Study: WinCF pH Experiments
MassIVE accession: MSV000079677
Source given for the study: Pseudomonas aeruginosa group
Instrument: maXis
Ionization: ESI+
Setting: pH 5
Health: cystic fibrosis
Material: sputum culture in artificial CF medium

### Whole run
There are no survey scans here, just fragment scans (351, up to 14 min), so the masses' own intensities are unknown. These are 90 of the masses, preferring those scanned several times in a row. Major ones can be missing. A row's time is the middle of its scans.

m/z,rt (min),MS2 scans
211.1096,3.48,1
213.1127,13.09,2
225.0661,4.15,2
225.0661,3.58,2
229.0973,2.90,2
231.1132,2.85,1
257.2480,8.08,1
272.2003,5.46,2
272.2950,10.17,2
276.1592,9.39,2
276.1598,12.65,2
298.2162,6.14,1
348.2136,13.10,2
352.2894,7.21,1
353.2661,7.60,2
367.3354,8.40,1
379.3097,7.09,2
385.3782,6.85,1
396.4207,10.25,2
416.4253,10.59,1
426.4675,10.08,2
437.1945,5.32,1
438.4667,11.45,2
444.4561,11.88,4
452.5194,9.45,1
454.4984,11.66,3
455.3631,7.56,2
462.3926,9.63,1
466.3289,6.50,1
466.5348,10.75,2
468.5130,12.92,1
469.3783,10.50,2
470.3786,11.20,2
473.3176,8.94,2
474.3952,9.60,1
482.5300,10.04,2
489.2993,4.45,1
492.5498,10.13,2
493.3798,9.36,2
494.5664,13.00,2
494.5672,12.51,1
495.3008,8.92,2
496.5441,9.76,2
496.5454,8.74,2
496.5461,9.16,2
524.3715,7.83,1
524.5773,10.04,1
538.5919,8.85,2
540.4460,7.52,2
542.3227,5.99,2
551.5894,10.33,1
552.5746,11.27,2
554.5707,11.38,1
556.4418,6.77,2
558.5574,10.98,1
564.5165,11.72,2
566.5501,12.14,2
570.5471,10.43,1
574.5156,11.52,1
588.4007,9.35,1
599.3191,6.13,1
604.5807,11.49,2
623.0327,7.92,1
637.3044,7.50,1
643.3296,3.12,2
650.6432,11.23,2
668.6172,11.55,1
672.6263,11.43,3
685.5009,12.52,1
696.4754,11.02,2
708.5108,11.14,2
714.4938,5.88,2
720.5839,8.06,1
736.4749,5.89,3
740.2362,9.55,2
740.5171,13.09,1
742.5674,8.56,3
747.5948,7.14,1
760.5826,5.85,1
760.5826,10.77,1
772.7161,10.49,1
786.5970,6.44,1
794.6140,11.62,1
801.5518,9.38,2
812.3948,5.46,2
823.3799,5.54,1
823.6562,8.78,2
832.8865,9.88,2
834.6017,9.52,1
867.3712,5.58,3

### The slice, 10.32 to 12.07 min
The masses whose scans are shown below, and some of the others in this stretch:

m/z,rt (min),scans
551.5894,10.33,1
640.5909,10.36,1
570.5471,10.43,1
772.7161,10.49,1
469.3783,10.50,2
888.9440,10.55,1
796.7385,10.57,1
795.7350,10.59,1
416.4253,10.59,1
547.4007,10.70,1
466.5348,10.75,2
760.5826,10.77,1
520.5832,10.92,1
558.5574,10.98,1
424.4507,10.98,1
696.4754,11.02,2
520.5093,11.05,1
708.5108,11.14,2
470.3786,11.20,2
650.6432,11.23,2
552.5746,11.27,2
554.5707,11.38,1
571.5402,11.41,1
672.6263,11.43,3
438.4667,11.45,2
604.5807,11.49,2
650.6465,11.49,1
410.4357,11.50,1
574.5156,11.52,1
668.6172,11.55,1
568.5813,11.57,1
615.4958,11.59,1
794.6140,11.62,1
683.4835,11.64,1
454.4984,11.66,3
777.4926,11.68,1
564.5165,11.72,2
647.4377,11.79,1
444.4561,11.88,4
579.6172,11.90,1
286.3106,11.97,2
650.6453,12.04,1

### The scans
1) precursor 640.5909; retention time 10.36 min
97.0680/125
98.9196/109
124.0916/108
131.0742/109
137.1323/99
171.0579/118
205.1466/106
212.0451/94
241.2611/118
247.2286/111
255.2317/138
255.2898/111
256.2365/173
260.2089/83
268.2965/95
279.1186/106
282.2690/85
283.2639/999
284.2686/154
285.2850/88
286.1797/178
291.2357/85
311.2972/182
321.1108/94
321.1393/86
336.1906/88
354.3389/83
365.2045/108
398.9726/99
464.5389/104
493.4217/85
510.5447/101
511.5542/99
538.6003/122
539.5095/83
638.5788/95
Best ion formula, uncertain: C39H78NO5+. A better scan would help confirm this.

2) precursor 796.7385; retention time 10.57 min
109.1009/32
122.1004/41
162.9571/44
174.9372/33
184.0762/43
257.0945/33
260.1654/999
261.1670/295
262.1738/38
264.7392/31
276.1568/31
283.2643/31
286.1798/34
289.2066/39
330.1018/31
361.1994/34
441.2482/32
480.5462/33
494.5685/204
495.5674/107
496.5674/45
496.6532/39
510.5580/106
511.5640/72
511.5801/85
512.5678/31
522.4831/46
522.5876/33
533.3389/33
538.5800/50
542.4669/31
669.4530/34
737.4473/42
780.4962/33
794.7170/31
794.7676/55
Composition C49H98NO6+; not identified further. (p = 0.90).
Fragment ions:
  260.1654 = C16H22NO2+
  494.5685 = C34H72N+
  510.5580 = C34H72NO+

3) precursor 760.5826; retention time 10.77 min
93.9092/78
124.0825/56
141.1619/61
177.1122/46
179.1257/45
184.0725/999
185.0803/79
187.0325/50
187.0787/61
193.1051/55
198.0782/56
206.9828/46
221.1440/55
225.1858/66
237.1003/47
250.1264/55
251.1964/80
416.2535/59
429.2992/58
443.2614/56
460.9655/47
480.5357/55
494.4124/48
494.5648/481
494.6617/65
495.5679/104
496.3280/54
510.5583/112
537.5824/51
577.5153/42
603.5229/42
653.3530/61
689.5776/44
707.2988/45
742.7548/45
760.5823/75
PC 34:1, C42H82NO8P, [M+H]+; phosphatidylcholine by its class-specific fragments. Only the total of carbons and double bonds is known.
Fragment ions:
  184.0725 = C5H15NO4P+
  185.0803 = C9H13O4+
  225.1858 = C14H25O2+
  416.2535 = C21H39NO5P+
  494.5648 = C34H72N+
  510.5583 = C34H72NO+
  577.5153 = C37H69O4+
  760.5823 = C42H83NO8P+ precursor

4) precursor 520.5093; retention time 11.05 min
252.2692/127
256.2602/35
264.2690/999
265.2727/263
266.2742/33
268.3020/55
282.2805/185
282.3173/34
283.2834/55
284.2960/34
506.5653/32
Level 3: Cer 18:1;O2/16:0 | C34H67NO3 | [M+H-H2O]+.
Fragment ions:
  252.2692 = C17H34N+
  264.2690 = C18H34N+
  282.2805 = C18H36NO+

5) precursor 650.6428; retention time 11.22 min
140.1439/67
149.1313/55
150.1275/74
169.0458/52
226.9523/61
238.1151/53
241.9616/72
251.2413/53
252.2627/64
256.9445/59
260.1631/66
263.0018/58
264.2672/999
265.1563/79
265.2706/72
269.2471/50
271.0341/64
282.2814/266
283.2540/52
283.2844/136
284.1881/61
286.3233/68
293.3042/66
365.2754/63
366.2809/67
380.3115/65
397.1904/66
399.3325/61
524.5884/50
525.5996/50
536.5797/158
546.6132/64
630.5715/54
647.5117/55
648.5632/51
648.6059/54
ceramide; Cer 18:1;O2/24:0; C42H83NO3; [M+H]+.
Fragment ions:
  140.1439 = C9H18N+
  149.1313 = C11H17+
  150.1275 = C10H16N+
  264.2672 = C18H34N+
  269.2471 = C17H33O2+

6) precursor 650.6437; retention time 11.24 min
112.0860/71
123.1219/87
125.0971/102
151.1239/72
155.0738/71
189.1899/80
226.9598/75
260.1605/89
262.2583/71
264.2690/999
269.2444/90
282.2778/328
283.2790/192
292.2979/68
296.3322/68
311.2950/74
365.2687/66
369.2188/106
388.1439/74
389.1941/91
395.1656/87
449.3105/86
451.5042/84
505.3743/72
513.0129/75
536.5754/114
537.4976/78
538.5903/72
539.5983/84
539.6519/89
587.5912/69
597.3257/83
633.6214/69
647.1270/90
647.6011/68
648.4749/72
Fragments are those of a ceramide. Mass fits Cer 18:1;O2/24:0, C42H83NO3, as [M+H]+.
Fragment ions:
  264.2690 = C18H34N+
  282.2778 = C18H36NO+
  292.2979 = C20H38N+
  296.3322 = C20H42N+
  311.2950 = C20H39O2+
  536.5754 = C36H74NO+
  538.5903 = C36H76NO+
  633.6214 = C42H81O3+ (loss of NH3)

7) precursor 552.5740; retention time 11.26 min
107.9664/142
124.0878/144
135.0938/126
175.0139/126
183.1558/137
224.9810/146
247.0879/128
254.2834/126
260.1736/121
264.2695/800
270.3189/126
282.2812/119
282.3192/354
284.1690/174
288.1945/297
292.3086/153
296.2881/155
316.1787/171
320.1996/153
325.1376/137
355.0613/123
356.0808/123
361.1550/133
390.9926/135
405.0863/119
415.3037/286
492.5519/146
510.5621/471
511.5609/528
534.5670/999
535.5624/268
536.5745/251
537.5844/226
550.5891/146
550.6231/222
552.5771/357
Losses from the precursor: C2H2O to 510.5621, C2H4O2 to 492.5519.

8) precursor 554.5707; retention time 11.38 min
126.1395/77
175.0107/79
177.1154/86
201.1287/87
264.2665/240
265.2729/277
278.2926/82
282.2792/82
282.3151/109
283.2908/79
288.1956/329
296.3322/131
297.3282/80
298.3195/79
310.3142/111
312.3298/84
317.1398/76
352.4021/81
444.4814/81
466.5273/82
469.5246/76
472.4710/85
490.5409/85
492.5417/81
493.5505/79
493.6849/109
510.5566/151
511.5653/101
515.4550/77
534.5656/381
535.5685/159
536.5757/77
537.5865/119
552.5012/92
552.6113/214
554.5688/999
Losses from the precursor: HF to 534.5656, HNCO to 511.5653.

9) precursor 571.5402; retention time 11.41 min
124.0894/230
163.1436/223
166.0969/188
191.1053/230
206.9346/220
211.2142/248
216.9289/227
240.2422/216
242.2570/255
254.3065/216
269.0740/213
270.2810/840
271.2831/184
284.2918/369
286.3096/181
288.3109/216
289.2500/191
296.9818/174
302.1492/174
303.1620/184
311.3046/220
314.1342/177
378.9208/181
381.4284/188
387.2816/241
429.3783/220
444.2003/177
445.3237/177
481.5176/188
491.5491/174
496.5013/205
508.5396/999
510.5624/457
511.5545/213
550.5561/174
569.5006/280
Fragments with one fitting formula: 166.0969 C8H12N3O+, 163.1436 C7H19N2O2+.

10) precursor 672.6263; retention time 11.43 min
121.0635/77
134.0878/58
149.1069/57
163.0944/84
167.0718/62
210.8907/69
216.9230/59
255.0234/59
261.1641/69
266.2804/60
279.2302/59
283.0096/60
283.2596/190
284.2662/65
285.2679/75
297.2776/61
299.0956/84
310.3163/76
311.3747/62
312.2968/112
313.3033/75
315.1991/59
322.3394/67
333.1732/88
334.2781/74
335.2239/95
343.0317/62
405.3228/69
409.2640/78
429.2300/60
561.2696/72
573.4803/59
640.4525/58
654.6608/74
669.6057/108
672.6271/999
Composition C42H83NNaO3+; not identified further. This ion alone may not settle the call.

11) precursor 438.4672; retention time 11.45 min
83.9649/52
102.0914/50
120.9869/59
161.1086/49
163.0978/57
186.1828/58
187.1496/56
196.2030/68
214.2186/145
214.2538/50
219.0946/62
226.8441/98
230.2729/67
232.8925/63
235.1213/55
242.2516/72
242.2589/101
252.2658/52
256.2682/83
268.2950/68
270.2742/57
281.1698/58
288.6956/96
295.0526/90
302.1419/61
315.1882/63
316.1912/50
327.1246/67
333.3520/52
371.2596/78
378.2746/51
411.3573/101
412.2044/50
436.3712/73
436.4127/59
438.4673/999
Best ion formula, uncertain: C29H60NO+.

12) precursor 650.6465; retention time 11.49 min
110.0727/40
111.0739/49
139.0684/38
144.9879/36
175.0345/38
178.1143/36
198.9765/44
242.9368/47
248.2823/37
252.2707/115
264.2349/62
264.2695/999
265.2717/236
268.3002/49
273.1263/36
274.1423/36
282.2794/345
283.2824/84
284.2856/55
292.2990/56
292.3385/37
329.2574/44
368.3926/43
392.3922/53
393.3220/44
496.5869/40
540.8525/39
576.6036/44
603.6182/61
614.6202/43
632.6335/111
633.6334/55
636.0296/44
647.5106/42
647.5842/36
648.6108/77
Cer 18:1;O2/24:0, C42H83NO3, [M+H]+; ceramide by its class-specific fragments.
Fragment ions:
  264.2695 = C18H34N+
  268.3002 = C18H38N+
  282.2794 = C18H36NO+
  292.2990 = C20H38N+
  576.6036 = C39H78NO+ (loss of C3H6O2)
  614.6202 = C42H80NO+ (loss of 2 H2O)
  632.6335 = C42H82NO2+ (loss of H2O)

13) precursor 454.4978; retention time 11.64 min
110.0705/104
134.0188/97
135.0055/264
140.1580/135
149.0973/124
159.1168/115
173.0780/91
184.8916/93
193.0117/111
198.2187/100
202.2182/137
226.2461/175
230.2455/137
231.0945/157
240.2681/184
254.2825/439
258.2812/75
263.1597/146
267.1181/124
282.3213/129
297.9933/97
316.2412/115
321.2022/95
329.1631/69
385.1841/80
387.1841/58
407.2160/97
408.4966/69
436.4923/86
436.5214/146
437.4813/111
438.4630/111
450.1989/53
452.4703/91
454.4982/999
Best ion formula, uncertain: C30H64NO+.

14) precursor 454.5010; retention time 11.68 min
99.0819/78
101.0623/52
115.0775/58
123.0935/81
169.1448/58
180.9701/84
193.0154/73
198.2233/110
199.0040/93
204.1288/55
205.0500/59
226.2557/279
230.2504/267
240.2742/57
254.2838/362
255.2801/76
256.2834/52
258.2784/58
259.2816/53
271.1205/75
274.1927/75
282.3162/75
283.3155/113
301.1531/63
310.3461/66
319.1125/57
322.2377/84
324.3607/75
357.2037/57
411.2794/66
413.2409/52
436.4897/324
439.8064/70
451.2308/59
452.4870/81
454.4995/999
Best ion formula, uncertain: C30H64NO+. A better scan would help confirm this.

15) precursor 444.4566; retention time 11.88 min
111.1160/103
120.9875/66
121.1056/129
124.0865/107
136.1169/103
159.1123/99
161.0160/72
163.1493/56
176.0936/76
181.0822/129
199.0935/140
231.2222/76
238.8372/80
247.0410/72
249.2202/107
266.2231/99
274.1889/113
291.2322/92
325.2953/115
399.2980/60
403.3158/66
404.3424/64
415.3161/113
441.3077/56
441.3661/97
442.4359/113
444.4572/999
Best ion formula, uncertain: C31H58N+.

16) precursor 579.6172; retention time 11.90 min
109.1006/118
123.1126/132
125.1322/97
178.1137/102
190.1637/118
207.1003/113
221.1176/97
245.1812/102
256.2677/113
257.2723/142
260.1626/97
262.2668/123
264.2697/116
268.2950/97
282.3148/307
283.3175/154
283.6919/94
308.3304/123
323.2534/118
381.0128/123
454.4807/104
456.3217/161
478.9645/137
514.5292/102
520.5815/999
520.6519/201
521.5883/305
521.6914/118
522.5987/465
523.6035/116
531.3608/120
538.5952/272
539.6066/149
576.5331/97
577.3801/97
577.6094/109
Tentative formulas, best first: C38H79N2O+, score 0.25. Fragments with one fitting formula: 125.1322 C9H17+, 109.1006 C8H13+.

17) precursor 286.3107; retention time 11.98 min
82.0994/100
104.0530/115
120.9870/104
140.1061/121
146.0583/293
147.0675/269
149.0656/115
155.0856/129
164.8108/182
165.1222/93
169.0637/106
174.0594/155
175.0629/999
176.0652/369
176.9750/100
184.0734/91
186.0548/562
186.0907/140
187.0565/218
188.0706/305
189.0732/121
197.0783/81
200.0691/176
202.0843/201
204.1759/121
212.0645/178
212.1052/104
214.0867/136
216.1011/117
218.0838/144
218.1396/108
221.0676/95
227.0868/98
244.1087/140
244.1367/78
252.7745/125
Not annotated.

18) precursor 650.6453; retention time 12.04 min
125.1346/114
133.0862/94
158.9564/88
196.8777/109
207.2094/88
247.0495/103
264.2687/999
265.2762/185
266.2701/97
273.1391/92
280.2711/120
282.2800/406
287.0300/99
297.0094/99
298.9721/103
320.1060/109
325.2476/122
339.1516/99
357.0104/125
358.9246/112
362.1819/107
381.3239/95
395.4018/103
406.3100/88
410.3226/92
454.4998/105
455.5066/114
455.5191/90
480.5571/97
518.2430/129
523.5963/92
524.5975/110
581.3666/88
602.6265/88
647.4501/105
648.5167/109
The fragments point to ceramide: Cer 18:1;O2/24:0, C42H83NO3, [M+H]+.
Fragment ions:
  207.2094 = C15H27+
  264.2687 = C18H34N+
  282.2800 = C18H36NO+
  454.4998 = C30H64NO+
  602.6265 = C41H80NO+ (loss of CH4O2)

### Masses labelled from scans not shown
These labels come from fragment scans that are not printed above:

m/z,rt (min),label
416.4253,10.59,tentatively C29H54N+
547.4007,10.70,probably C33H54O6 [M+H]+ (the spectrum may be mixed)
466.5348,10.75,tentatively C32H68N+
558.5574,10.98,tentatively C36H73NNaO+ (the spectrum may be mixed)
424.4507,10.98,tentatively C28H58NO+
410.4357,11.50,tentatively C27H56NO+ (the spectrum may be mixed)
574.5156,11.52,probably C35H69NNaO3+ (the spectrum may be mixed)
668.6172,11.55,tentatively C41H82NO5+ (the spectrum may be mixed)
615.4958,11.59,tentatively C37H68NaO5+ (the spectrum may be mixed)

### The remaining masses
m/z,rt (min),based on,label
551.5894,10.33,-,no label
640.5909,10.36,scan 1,tentatively C39H78NO5+
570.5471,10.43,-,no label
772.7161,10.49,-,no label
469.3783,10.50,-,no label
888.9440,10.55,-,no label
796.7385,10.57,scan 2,C49H98NO6+
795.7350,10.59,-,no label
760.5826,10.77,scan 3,"PC 34:1, C42H82NO8P [M+H]+"
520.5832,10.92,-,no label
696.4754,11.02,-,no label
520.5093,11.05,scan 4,"Cer 18:1;O2/16:0, C34H67NO3 [M+H-H2O]+"
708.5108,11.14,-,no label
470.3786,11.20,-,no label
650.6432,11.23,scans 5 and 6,"Cer 18:1;O2/24:0, C42H83NO3 [M+H]+"
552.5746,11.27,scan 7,no label
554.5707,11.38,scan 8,no label
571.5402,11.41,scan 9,no label
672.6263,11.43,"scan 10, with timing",probably [M+Na]+ of the molecule that gives 650.6465 (Cer 18:1;O2/24:0)
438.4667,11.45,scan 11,tentatively C29H60NO+
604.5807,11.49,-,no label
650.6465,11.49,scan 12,"Cer 18:1;O2/24:0, C42H83NO3 [M+H]+"
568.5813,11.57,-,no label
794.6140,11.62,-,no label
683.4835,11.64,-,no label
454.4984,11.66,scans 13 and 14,tentatively C30H64NO+
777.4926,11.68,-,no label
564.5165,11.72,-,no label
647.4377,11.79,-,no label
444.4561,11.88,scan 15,tentatively C31H58N+
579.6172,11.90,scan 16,no label
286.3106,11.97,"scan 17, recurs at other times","no label (perhaps background, or a peak's tail)"
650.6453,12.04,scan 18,"Cer 18:1;O2/24:0, C42H83NO3 [M+H]+"

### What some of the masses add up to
- At 11.49 min, 2 masses probably come from one molecule, Cer 18:1;O2/24:0 (C42H83NO3): 650.6465 [M+H]+ and 672.6263 [M+Na]+.